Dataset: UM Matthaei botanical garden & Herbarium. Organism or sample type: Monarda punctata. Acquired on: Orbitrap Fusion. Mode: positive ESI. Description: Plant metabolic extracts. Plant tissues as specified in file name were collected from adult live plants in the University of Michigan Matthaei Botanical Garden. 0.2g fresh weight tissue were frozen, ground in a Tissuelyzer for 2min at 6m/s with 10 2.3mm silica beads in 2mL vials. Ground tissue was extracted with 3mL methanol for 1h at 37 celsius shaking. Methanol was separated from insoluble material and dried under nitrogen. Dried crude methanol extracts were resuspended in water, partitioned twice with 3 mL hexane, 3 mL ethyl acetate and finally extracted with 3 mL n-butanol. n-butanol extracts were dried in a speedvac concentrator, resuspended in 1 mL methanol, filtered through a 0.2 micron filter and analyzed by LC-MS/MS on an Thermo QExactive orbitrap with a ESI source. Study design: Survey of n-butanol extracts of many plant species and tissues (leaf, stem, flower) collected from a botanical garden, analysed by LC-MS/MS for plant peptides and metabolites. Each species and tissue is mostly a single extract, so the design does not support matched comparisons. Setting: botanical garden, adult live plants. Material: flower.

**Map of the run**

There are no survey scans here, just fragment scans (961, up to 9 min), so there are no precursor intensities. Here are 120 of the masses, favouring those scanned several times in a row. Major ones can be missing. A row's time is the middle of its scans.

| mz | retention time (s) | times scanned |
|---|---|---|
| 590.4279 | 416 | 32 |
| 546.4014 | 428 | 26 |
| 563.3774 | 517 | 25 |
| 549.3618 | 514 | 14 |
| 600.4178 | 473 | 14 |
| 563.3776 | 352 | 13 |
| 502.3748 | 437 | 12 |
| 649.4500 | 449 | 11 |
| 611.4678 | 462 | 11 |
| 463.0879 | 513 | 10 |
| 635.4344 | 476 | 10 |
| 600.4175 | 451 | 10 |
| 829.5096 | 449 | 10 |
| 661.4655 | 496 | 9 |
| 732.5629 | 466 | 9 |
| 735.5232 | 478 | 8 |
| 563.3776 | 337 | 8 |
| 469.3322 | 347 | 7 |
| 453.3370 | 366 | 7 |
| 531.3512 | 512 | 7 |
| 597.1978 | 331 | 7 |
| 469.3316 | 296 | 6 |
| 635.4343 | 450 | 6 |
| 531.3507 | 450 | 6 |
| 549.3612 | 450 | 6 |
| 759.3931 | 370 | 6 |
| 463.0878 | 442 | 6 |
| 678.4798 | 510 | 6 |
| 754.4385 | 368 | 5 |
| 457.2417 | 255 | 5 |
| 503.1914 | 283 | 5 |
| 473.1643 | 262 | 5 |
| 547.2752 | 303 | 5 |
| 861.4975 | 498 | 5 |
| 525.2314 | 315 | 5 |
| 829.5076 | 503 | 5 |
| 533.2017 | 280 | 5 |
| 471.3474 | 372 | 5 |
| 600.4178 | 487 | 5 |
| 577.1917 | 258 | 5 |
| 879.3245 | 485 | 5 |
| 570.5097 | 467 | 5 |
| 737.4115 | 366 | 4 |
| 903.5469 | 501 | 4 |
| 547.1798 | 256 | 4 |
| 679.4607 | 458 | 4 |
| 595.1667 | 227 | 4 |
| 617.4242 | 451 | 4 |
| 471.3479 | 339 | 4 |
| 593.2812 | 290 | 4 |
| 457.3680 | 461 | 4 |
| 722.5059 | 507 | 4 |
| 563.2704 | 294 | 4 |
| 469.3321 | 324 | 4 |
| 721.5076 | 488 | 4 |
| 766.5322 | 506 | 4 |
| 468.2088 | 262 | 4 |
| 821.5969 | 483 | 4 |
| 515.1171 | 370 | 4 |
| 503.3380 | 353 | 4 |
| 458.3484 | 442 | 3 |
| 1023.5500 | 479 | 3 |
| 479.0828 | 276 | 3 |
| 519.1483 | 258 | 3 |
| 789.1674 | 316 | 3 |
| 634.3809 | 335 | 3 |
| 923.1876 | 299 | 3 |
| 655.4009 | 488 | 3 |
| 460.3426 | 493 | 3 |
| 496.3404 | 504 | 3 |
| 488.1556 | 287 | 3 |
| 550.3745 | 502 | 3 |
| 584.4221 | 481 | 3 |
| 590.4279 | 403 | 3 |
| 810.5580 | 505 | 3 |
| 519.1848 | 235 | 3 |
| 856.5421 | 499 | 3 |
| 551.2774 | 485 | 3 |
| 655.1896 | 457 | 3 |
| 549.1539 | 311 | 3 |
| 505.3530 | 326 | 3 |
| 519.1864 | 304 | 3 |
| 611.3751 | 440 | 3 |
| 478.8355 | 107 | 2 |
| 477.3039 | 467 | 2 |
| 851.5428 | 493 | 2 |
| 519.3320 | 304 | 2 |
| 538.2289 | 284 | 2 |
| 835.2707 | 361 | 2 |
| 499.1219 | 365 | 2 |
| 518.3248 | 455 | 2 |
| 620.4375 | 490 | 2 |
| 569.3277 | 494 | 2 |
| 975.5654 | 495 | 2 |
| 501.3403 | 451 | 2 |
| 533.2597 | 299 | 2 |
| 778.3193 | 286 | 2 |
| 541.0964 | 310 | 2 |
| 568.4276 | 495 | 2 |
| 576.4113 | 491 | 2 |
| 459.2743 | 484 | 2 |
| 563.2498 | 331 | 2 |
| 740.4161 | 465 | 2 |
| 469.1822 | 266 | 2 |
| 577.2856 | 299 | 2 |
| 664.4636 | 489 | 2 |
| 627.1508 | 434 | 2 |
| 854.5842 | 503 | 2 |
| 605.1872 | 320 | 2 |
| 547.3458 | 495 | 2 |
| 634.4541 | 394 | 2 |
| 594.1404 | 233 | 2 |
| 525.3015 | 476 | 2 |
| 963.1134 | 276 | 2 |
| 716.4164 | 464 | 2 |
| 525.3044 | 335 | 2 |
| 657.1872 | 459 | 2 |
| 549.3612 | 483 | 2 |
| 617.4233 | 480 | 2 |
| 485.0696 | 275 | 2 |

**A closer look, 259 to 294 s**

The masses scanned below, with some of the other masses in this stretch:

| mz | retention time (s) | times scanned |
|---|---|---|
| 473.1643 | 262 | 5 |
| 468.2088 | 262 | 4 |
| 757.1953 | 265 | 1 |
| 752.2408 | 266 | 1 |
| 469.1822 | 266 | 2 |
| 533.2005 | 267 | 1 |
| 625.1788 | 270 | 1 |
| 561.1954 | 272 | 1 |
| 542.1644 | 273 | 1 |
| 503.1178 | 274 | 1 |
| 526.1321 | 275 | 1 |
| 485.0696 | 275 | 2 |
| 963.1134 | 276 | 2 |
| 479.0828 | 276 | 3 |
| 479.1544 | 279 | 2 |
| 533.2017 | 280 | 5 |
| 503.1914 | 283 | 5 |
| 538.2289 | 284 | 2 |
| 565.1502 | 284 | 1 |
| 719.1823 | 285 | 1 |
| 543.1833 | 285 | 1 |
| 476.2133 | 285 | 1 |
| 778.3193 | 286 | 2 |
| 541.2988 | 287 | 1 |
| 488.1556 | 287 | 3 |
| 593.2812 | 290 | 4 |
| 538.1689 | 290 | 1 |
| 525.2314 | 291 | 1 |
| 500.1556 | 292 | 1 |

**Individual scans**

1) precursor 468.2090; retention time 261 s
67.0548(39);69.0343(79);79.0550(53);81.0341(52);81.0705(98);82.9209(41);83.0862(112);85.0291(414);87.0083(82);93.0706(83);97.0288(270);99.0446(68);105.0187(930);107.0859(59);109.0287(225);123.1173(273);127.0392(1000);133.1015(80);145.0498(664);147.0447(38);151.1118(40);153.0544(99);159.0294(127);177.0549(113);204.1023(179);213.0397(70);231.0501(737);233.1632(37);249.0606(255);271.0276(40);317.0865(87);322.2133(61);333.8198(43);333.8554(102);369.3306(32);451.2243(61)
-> Ion C19H34NO12+, likely [M+NH4]+ of C19H30O12; structure open. Confidence 0.92.
Peak formulas, by exact mass: 249.0606 = C9H13O8+; 231.0501 = C9H11O7+; 213.0397 = C9H9O6+; 204.1023 = C12H14NO2+; 177.0549 = C10H9O3+; 159.0294 = C6H7O5+; 153.0544 = C8H9O3+; 151.1118 = C10H15O+; 145.0498 = C6H9O4+; 133.1015 = C10H13+; 127.0392 = C6H7O3+; 123.1173 = C9H15+; 109.0287 = C6H5O2+; 107.0859 = C8H11+; 105.0187 = C3H5O4+; 99.0446 = C5H7O2+; 97.0288 = C5H5O2+; 93.0706 = C7H9+; 87.0083 = C3H3O3+; 85.0291 = C4H5O2+; 83.0862 = C6H11+; 81.0705 = C6H9+; 81.0341 = C5H5O+; 79.0550 = C6H7+; 69.0343 = C4H5O+

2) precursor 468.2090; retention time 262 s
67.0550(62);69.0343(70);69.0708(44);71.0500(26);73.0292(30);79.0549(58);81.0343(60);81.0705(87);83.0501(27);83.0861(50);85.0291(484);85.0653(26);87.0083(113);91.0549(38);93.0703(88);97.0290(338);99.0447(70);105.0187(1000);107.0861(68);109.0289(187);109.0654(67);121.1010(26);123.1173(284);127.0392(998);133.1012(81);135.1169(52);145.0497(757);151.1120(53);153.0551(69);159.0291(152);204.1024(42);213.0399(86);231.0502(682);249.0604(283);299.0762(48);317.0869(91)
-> Ion C19H34NO12+, likely [M+NH4]+ of C19H30O12; structure open. Confidence 0.93.
Peak formulas, by exact mass: 249.0604 = C9H13O8+; 231.0502 = C9H11O7+; 213.0399 = C9H9O6+; 204.1024 = C12H14NO2+; 159.0291 = C6H7O5+; 153.0551 = C8H9O3+; 151.1120 = C10H15O+; 145.0497 = C6H9O4+; 135.1169 = C10H15+; 133.1012 = C10H13+; 127.0392 = C6H7O3+; 123.1173 = C9H15+; 109.0654 = C7H9O+; 109.0289 = C6H5O2+; 107.0861 = C8H11+; 105.0187 = C3H5O4+; 99.0447 = C5H7O2+; 97.0290 = C5H5O2+; 93.0703 = C7H9+; 87.0083 = C3H3O3+; 85.0291 = C4H5O2+; 83.0861 = C6H11+; 81.0705 = C6H9+; 81.0343 = C5H5O+; 79.0549 = C6H7+; 69.0708 = C5H9+; 69.0343 = C4H5O+; 67.0550 = C5H7+

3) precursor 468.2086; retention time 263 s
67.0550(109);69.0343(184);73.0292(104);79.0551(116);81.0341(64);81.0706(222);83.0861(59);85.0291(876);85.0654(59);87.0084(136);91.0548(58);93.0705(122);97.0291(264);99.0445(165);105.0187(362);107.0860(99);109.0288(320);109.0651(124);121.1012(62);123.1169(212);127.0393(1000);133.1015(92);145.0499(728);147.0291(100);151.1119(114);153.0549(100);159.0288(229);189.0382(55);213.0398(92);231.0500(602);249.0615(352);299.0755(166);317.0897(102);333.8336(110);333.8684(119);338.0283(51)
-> Ion C19H34NO12+, likely [M+NH4]+ of C19H30O12; structure open. Confidence 0.93.
Peak formulas, by exact mass: 249.0615 = C9H13O8+; 231.0500 = C9H11O7+; 213.0398 = C9H9O6+; 159.0288 = C6H7O5+; 153.0549 = C8H9O3+; 151.1119 = C10H15O+; 147.0291 = C5H7O5+; 145.0499 = C6H9O4+; 133.1015 = C10H13+; 127.0393 = C6H7O3+; 123.1169 = C9H15+; 121.1012 = C9H13+; 109.0651 = C7H9O+; 109.0288 = C6H5O2+; 107.0860 = C8H11+; 105.0187 = C3H5O4+; 99.0445 = C5H7O2+; 97.0291 = C5H5O2+; 93.0705 = C7H9+; 91.0548 = C7H7+; 87.0084 = C3H3O3+; 85.0654 = C5H9O+; 85.0291 = C4H5O2+; 83.0861 = C6H11+; 81.0706 = C6H9+; 81.0341 = C5H5O+; 79.0551 = C6H7+; 73.0292 = C3H5O2+; 69.0343 = C4H5O+; 67.0550 = C5H7+

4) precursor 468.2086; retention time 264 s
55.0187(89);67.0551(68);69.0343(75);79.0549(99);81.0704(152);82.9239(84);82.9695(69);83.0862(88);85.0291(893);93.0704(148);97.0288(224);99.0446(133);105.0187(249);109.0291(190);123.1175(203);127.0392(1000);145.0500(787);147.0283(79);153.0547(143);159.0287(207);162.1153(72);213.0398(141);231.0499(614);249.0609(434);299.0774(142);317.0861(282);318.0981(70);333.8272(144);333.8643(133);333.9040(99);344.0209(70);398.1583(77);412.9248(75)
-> Ion C19H34NO12+, likely [M+NH4]+ of C19H30O12; structure open. Confidence 0.90.
Peak formulas, by exact mass: 249.0609 = C9H13O8+; 231.0499 = C9H11O7+; 213.0398 = C9H9O6+; 159.0287 = C6H7O5+; 153.0547 = C8H9O3+; 147.0283 = C5H7O5+; 145.0500 = C6H9O4+; 127.0392 = C6H7O3+; 123.1175 = C9H15+; 109.0291 = C6H5O2+; 105.0187 = C3H5O4+; 99.0446 = C5H7O2+; 97.0288 = C5H5O2+; 93.0704 = C7H9+; 85.0291 = C4H5O2+; 83.0862 = C6H11+; 81.0704 = C6H9+; 79.0549 = C6H7+; 69.0343 = C4H5O+; 67.0551 = C5H7+; 55.0187 = C3H3O+

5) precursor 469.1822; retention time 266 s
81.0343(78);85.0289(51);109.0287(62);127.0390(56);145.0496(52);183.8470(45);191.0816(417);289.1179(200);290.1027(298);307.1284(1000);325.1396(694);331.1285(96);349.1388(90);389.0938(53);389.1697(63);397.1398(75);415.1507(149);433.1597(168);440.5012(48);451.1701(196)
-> Tentative composition C21H29N2O10+. Confidence 0.85.
Peak formulas, by exact mass: 451.1701 = C21H27N2O9+ (loss of H2O); 433.1597 = C21H25N2O8+ (loss of 2 H2O); 415.1507 = C21H23N2O7+ (loss of 3 H2O); 397.1398 = C21H21N2O6+; 389.1697 = C20H25N2O6+ (loss of CH4O4); 349.1388 = C17H21N2O6+ (loss of C4H8O4); 331.1285 = C17H19N2O5+ (loss of C4H10O5); 325.1396 = C15H21N2O6+ (loss of C6H8O4); 307.1284 = C15H19N2O5+ (loss of C6H10O5); 290.1027 = C15H16NO5+ (loss of C6H13NO5); 289.1179 = C15H17N2O4+ (loss of C6H12O6); 191.0816 = C10H11N2O2+; 145.0496 = C6H9O4+; 127.0390 = C6H7O3+; 109.0287 = C6H5O2+; 85.0289 = C4H5O2+; 81.0343 = C5H5O+

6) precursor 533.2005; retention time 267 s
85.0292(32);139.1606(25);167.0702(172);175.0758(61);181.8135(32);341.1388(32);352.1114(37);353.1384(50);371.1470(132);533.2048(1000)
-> Neutral losses: C6H10O5 to 371.1470, C6H12O6 to 353.1384. Small ions: 85.0292 C4H5O2+. Tentative formulas, best first: C22H33N2O13+ 0.13. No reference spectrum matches.

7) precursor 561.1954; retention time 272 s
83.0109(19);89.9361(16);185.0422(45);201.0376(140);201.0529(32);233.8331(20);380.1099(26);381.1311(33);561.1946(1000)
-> Ion C26H34NaO12+, likely [M+Na]+ of C26H34O12; structure open. Confidence 0.96.
Peak formulas, by exact mass: 561.1946 = C26H34NaO12+ precursor; 381.1311 = C20H22NaO6+ (loss of C6H12O6); 201.0529 = C10H10NaO3+; 201.0376 = C6H10NaO6+; 185.0422 = C6H10NaO5+; 83.0109 = C2H4NaO2+

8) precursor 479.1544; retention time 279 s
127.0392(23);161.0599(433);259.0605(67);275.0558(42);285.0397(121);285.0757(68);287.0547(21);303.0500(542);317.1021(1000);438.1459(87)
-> Composition C23H27O11+; not identified further. Confidence 0.94.
Peak formulas, by exact mass: 317.1021 = C17H17O6+ (loss of C6H10O5); 303.0500 = C15H11O7+ (loss of C8H16O4); 285.0757 = C16H13O5+ (loss of C7H14O6); 285.0397 = C15H9O6+ (loss of C8H18O5); 275.0558 = C14H11O6+; 259.0605 = C14H11O5+; 161.0599 = C10H9O2+

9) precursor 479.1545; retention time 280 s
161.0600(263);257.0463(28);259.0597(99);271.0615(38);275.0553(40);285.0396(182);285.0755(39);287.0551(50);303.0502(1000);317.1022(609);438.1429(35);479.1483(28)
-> Composition C23H27O11+; not identified further. Confidence 0.94.
Peak formulas, by exact mass: 317.1022 = C17H17O6+ (loss of C6H10O5); 303.0502 = C15H11O7+ (loss of C8H16O4); 287.0551 = C15H11O6+ (loss of C8H16O5); 285.0396 = C15H9O6+ (loss of C8H18O5); 259.0597 = C14H11O5+; 161.0600 = C10H9O2+

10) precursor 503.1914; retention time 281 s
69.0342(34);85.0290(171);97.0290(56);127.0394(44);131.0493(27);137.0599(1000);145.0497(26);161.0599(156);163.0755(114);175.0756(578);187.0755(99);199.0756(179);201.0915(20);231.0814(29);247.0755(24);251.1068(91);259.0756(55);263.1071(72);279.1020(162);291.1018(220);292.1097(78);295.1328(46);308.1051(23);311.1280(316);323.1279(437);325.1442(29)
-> Composition C26H31O10+; not identified further. Confidence 1.00.
Peak formulas, by exact mass: 323.1279 = C20H19O4+ (loss of C6H12O6); 311.1280 = C19H19O4+ (loss of C7H12O6); 295.1328 = C19H19O3+; 291.1018 = C19H15O3+; 279.1020 = C18H15O3+; 263.1071 = C18H15O2+; 259.0756 = C18H11O2+; 251.1068 = C17H15O2+; 199.0756 = C13H11O2+; 187.0755 = C12H11O2+; 175.0756 = C11H11O2+; 163.0755 = C10H11O2+; 161.0599 = C10H9O2+; 137.0599 = C8H9O2+; 127.0394 = C6H7O3+; 97.0290 = C5H5O2+; 85.0290 = C4H5O2+

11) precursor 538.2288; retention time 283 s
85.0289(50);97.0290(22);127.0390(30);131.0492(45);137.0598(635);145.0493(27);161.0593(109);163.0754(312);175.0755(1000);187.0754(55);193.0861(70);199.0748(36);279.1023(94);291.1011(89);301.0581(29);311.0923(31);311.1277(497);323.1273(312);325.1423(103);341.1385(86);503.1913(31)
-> Tentatively COc1cc(C2Oc3c(OC)cc(C=CCO)cc3C2COC2OC(CO)C(O)C(O)C2O)ccc1O or a related isomer (C26H32O11, [M+NH4]+). Confidence 0.52. Class: 2-arylbenzofuran flavonoids.
Peak formulas, by exact mass: 341.1385 = C20H21O5+ (loss of C6H15NO6); 325.1423 = C20H21O4+; 311.1277 = C19H19O4+; 291.1011 = C19H15O3+; 279.1023 = C18H15O3+; 193.0861 = C11H13O3+; 187.0754 = C12H11O2+; 175.0755 = C11H11O2+; 163.0754 = C10H11O2+; 161.0593 = C10H9O2+; 137.0598 = C8H9O2+; 131.0492 = C9H7O+; 85.0289 = C4H5O2+

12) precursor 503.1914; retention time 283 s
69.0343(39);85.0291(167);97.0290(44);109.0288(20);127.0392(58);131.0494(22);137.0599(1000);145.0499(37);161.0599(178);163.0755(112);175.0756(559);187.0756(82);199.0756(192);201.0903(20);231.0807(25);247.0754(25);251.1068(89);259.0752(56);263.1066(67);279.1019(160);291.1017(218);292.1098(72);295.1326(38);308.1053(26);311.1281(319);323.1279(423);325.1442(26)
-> Appears at about the same time as scan 11, and together they fit one molecule, C26H32O11, as [M+NH4]+ there and [M+H-H2O]+ here. The ion is then C26H31O10+.
Peak formulas, by exact mass: 323.1279 = C20H19O4+ (loss of C6H12O6); 311.1281 = C19H19O4+ (loss of C7H12O6); 291.1017 = C19H15O3+; 279.1019 = C18H15O3+; 263.1066 = C18H15O2+; 259.0752 = C18H11O2+; 251.1068 = C17H15O2+; 199.0756 = C13H11O2+; 187.0756 = C12H11O2+; 175.0756 = C11H11O2+; 163.0755 = C10H11O2+; 161.0599 = C10H9O2+; 137.0599 = C8H9O2+; 127.0392 = C6H7O3+; 97.0290 = C5H5O2+; 85.0291 = C4H5O2+

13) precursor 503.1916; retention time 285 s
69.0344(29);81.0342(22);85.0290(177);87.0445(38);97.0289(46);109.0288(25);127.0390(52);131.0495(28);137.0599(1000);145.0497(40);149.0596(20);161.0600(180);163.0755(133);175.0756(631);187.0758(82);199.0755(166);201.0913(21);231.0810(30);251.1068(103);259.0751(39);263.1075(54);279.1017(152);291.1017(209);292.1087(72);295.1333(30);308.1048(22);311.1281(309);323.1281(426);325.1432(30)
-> Elutes with scan 11, and the two masses fit one molecule, C26H32O11, as [M+NH4]+ there and [M+H-H2O]+ here. That would make the ion C26H31O10+.
Peak formulas, by exact mass: 323.1281 = C20H19O4+ (loss of C6H12O6); 311.1281 = C19H19O4+ (loss of C7H12O6); 291.1017 = C19H15O3+; 279.1017 = C18H15O3+; 263.1075 = C18H15O2+; 251.1068 = C17H15O2+; 199.0755 = C13H11O2+; 187.0758 = C12H11O2+; 175.0756 = C11H11O2+; 163.0755 = C10H11O2+; 161.0600 = C10H9O2+; 137.0599 = C8H9O2+; 127.0390 = C6H7O3+; 97.0289 = C5H5O2+; 85.0290 = C4H5O2+

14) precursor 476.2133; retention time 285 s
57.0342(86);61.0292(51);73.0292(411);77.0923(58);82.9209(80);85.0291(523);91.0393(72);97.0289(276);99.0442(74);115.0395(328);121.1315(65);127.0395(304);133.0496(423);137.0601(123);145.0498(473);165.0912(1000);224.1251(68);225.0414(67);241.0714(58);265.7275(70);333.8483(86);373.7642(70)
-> Ion C21H34NO11+, likely [M+NH4]+ of C21H30O11; structure open. Confidence 0.97. Class: Organooxygen compounds.
Chance of each structure for C21H30O11 [M+NH4]+: 0.44 Gein, C=CCc1ccc(OC2OC(COC3OCC(O)C(O)C3O)C(O)C(O)C2O)c(OC)c1; 0.56 other
Peak formulas, by exact mass: 241.0714 = C11H13O6+; 165.0912 = C10H13O2+; 145.0498 = C6H9O4+; 137.0601 = C8H9O2+; 133.0496 = C5H9O4+; 127.0395 = C6H7O3+; 115.0395 = C5H7O3+; 99.0442 = C5H7O2+; 97.0289 = C5H5O2+; 91.0393 = C3H7O3+; 85.0291 = C4H5O2+; 73.0292 = C3H5O2+; 61.0292 = C2H5O2+; 57.0342 = C3H5O+

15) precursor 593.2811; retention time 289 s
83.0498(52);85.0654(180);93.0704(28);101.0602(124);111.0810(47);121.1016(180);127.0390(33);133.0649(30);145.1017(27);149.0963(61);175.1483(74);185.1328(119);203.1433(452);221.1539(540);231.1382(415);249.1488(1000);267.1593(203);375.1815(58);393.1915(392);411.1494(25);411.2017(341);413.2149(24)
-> Ion C27H45O14+, likely [M+H]+ of C27H44O14; structure open. Confidence 0.90.
Peak formulas, by exact mass: 411.2017 = C21H31O8+ (loss of C6H14O6); 267.1593 = C15H23O4+; 249.1488 = C15H21O3+; 231.1382 = C15H19O2+; 221.1539 = C14H21O2+; 203.1433 = C14H19O+; 185.1328 = C14H17+; 175.1483 = C13H19+; 149.0963 = C10H13O+; 121.1016 = C9H13+; 111.0810 = C7H11O+; 101.0602 = C5H9O2+; 85.0654 = C5H9O+; 83.0498 = C5H7O+

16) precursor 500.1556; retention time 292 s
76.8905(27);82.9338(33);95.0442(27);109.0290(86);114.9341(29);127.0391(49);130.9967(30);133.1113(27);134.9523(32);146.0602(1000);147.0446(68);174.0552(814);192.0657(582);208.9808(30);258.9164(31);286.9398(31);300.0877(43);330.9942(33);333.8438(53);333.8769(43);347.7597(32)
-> Tentative composition C25H26NO10+. Confidence 0.67.
Peak formulas, by exact mass: 300.0877 = C16H14NO5+; 192.0657 = C10H10NO3+; 174.0552 = C10H8NO2+; 147.0446 = C9H7O2+; 146.0602 = C9H8NO+; 127.0391 = C6H7O3+; 109.0290 = C6H5O2+

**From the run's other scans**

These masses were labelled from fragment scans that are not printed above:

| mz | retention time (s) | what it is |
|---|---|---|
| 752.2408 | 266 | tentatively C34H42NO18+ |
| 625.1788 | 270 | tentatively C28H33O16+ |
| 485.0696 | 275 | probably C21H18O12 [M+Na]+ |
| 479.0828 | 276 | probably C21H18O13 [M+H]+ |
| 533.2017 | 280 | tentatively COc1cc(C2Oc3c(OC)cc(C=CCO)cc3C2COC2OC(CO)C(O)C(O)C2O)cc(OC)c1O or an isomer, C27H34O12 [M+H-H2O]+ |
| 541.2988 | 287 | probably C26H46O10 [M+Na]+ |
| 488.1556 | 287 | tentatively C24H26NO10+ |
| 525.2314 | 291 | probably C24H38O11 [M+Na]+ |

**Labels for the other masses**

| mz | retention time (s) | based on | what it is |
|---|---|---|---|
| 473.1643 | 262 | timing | probably [M+Na]+ of the molecule that gives 468.2088 (C19H30O12) |
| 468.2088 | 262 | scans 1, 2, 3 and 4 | probably C19H30O12 [M+NH4]+ |
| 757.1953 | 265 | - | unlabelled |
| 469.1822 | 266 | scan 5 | tentatively C21H29N2O10+ |
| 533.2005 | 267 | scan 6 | unlabelled |
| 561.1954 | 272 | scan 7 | probably C26H34O12 [M+Na]+ |
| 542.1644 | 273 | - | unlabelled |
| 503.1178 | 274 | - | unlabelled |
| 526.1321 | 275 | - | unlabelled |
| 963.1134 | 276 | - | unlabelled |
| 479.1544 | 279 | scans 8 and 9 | C23H27O11+ |
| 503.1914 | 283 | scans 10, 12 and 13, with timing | probably [M+H-H2O]+ of the molecule that gives 538.2289 (C26H32O11) |
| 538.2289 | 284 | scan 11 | tentatively COc1cc(C2Oc3c(OC)cc(C=CCO)cc3C2COC2OC(CO)C(O)C(O)C2O)ccc1O or an isomer, C26H32O11 [M+NH4]+ |
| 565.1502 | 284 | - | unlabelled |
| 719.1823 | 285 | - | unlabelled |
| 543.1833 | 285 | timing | probably [M+Na]+ of the molecule that gives 538.2289 (C26H32O11) |
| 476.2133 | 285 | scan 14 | probably C21H30O11 [M+NH4]+ |
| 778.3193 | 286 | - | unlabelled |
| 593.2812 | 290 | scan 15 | probably C27H44O14 [M+H]+ |
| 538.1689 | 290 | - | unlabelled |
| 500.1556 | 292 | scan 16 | tentatively C25H26NO10+ |

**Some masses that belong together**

- At 262 s, 2 masses probably come from one molecule, C19H30O12: 468.2088 [M+NH4]+ and 473.1643 [M+Na]+.
- At 284 s, 3 masses probably come from one molecule, tentatively COc1cc(C2Oc3c(OC)cc(C=CCO)cc3C2COC2OC(CO)C(O)C(O)C2O)ccc1O or an isomer (C26H32O11): 538.2289 [M+NH4]+, 543.1833 [M+Na]+ and 503.1914 [M+H-H2O]+.